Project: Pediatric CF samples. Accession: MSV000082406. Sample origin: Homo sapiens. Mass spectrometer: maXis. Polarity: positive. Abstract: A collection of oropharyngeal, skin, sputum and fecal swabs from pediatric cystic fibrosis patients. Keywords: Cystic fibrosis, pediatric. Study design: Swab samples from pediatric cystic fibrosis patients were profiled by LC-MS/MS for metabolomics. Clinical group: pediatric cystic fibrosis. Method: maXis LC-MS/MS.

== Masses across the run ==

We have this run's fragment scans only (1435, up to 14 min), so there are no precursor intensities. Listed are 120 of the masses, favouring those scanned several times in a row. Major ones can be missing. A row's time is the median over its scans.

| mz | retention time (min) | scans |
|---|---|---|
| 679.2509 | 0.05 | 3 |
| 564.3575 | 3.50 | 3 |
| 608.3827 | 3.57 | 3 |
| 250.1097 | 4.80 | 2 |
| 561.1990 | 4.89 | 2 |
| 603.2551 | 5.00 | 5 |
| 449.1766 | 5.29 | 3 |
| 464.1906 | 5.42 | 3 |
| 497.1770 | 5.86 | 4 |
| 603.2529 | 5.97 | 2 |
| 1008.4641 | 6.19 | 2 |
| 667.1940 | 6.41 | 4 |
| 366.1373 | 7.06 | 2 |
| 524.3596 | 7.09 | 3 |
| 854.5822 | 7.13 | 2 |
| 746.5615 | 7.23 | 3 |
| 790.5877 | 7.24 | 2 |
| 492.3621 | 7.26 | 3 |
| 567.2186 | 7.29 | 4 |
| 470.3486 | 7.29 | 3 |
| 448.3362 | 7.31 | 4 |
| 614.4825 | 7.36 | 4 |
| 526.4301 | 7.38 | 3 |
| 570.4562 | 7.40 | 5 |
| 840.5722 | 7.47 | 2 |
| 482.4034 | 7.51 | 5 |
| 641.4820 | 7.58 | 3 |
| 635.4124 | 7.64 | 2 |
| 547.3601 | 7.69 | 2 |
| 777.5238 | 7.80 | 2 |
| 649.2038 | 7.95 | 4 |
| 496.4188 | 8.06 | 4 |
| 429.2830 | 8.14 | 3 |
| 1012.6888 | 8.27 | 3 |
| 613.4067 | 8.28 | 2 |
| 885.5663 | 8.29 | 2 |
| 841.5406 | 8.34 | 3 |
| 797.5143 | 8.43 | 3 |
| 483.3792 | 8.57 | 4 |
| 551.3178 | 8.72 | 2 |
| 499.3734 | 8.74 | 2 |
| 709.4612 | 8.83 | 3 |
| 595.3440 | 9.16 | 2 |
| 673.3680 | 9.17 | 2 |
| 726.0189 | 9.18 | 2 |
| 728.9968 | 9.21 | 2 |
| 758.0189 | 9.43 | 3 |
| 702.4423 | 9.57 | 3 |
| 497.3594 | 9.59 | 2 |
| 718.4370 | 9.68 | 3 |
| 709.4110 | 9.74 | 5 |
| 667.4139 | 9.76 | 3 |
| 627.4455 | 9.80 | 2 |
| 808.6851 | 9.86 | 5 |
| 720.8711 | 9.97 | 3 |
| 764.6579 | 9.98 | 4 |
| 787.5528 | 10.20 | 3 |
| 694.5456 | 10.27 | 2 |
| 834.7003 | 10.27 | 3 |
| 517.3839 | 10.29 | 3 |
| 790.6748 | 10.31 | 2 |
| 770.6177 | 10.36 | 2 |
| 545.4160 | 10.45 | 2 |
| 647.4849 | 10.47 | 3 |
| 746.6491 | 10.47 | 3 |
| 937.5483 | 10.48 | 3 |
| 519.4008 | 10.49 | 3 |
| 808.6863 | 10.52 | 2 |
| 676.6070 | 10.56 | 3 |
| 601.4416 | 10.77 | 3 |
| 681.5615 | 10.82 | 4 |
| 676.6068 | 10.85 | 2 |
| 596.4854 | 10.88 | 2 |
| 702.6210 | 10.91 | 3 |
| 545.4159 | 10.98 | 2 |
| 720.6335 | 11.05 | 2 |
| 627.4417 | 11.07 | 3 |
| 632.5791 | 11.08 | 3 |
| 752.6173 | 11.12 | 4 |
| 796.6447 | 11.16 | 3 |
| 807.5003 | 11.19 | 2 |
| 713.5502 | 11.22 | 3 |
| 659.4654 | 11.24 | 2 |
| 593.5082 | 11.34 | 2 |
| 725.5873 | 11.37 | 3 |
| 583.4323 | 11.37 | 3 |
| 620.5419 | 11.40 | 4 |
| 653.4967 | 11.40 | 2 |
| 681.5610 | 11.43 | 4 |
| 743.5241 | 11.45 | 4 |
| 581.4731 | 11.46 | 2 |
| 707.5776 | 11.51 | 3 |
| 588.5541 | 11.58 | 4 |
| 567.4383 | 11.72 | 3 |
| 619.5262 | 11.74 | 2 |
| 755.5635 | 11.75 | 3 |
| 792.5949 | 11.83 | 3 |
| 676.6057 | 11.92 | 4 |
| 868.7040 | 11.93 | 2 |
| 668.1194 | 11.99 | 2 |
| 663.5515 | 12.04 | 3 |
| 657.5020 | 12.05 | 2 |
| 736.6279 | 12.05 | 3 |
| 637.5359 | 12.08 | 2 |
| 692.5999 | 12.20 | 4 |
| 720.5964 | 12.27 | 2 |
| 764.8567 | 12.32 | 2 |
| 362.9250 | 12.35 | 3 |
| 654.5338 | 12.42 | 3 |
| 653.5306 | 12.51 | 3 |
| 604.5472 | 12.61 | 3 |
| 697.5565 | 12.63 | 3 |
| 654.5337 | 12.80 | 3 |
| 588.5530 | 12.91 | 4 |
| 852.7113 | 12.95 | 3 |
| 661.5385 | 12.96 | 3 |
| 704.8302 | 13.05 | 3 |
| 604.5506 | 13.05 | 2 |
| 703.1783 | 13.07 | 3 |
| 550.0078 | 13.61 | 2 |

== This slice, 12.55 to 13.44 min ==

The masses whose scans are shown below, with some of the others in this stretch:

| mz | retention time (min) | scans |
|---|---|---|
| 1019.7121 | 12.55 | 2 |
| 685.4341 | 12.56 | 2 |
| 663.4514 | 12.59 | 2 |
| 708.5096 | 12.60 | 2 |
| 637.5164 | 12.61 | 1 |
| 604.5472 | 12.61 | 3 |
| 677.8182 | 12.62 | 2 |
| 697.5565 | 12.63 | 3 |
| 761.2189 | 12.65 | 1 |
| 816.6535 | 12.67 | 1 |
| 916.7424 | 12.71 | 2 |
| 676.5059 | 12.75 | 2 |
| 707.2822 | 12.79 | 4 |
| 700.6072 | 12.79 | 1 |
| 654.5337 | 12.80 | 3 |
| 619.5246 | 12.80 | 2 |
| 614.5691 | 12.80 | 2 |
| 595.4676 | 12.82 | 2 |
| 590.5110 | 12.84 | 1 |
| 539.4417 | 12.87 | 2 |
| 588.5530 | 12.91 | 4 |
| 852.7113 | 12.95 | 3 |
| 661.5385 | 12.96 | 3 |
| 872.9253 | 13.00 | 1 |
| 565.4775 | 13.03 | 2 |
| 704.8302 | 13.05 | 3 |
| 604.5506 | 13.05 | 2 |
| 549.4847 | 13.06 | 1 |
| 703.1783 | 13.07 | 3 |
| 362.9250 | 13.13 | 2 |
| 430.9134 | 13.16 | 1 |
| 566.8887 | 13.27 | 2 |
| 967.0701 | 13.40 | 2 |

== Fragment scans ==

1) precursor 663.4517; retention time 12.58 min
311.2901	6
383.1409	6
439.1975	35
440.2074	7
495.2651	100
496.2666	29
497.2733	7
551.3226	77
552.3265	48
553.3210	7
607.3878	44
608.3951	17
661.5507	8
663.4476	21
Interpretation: The ion is C42H64O4P+. This scan alone may not settle the call.

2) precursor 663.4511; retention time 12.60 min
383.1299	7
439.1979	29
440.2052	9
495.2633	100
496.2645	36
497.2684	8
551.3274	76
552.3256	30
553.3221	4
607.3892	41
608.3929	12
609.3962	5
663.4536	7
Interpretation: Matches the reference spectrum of Tris(2,4-di-tert-butylphenyl)phosphate. Formula C42H63O4P, ion [M+H]+, structure CC(C)(C)c1ccc(OP(=O)(Oc2ccc(C(C)(C)C)cc2C(C)(C)C)Oc2ccc(C(C)(C)C)cc2C(C)(C)C)c(C(C)(C)C)c1. (Organic phosphoric acids and derivatives).
Fragment ions:
- m/z 663.4536 precursor
- m/z 607.3892 C38H56O4P+ (loss of C4H8)
- m/z 551.3274 C34H48O4P+
- m/z 495.2633 C30H40O4P+

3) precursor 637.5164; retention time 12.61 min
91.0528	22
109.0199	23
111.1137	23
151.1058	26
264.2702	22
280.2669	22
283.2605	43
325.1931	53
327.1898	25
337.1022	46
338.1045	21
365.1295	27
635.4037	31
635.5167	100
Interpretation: Tentative composition C40H70NaO4+. This scan alone may not settle the call.

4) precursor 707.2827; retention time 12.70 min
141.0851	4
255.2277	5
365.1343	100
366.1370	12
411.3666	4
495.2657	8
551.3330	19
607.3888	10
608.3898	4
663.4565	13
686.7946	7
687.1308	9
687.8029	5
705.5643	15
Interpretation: Tentative composition C40H44NaO10+. This scan alone may not settle the call. Estimated probability 0.75.
Fragment ions:
- m/z 365.1343 C20H22NaO5+

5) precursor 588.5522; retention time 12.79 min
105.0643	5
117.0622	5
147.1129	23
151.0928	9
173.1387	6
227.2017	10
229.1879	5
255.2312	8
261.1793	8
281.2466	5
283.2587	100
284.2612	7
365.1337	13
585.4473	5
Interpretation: Tentative composition C35H74NO5+. This scan alone may not settle the call. Much of the strong signal is not assigned to this ion.

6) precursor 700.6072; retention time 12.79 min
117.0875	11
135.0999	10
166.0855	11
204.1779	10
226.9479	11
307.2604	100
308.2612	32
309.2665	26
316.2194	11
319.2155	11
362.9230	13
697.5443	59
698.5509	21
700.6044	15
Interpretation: Tentative composition C41H82NO7+. This scan alone may not settle the call.

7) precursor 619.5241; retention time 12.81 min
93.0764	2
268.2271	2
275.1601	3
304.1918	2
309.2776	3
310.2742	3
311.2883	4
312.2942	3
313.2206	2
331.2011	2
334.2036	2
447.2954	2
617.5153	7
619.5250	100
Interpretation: Tentative composition C39H71O5+. This scan alone may not settle the call.

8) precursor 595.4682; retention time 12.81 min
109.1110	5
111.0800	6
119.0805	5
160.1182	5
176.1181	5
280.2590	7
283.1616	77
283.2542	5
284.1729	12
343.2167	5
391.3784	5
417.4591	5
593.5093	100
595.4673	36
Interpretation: Tentative composition C39H63O4+. This scan alone may not settle the call. Much of the strong signal is not assigned to this ion.

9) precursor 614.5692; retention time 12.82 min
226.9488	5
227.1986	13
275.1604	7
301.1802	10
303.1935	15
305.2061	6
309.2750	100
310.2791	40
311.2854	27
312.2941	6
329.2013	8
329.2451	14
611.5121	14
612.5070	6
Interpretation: Tentative composition C37H76NO5+. Much of the strong signal is not assigned to this ion.

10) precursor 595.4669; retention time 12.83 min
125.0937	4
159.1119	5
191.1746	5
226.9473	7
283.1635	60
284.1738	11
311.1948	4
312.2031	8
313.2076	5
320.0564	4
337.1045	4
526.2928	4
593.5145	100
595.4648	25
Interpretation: Tentative composition C39H63O4+. This scan alone may not settle the call. Much of the strong signal is not assigned to this ion.

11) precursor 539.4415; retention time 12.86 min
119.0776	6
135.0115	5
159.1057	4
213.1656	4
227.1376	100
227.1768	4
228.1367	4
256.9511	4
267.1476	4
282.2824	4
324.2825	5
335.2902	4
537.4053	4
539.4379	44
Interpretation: Ranked ion formulas (unconfirmed): C31H59N2O5+ 0.09.

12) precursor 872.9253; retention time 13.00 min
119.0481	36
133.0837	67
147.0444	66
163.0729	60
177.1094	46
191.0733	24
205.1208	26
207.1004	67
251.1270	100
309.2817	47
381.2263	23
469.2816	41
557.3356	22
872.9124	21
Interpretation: Not annotated.

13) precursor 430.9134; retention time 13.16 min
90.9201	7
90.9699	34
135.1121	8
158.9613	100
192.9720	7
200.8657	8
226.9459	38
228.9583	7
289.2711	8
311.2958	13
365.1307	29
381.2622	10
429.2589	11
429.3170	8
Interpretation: Reads as salt cluster ion. This scan alone may not settle the call. Estimated probability 0.77.

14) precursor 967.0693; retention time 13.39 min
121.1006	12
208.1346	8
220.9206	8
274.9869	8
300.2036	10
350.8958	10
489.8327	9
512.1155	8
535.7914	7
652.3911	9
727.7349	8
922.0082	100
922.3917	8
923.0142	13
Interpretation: Mass differences fit C2H7N to 922.0082. Small ions: 121.1006 C9H13+.

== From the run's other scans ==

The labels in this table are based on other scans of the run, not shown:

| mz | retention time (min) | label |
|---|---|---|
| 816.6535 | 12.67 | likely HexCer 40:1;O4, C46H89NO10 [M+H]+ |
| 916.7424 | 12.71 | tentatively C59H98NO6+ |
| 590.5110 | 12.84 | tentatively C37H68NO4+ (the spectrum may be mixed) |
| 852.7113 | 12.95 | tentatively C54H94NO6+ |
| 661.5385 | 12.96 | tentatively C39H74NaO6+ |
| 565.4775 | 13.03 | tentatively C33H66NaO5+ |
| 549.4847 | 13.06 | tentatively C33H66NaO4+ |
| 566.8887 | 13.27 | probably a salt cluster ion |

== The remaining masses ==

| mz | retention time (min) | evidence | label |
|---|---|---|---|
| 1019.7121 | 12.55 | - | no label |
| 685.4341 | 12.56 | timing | probably [M+Na]+ of the molecule that gives 663.4514 (putatively Tris(2,4-di-tert-butylphenyl)phosphate), usually a lab contaminant |
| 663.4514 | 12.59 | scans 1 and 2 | putatively Tris(2,4-di-tert-butylphenyl)phosphate, C42H63O4P [M+H]+, usually a lab contaminant |
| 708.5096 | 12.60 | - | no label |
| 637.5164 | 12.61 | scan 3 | tentatively C40H70NaO4+ |
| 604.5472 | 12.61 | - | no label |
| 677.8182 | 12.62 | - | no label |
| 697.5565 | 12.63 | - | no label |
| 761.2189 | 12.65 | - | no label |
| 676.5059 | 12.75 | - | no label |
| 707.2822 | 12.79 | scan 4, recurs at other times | tentatively C40H44NaO10+ (perhaps background, or a peak's tail) |
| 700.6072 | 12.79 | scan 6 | tentatively C41H82NO7+ |
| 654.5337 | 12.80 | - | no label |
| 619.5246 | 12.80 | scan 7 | tentatively C39H71O5+ |
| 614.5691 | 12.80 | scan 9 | tentatively C37H76NO5+ (the spectrum may be mixed) |
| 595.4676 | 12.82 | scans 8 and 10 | tentatively C39H63O4+ (the spectrum may be mixed) |
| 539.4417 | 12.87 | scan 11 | no label |
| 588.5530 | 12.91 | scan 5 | tentatively C35H74NO5+ (the spectrum may be mixed) |
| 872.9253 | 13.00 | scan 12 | no label |
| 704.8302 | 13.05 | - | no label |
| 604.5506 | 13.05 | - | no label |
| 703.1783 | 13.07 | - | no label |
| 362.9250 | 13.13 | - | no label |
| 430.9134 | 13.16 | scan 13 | probably a salt cluster ion |
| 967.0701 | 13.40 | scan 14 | no label |

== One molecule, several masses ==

- At 12.59 min, 2 masses probably come from one molecule, putatively Tris(2,4-di-tert-butylphenyl)phosphate (C42H63O4P), usually a lab contaminant: 663.4514 [M+H]+ and 685.4341 [M+Na]+.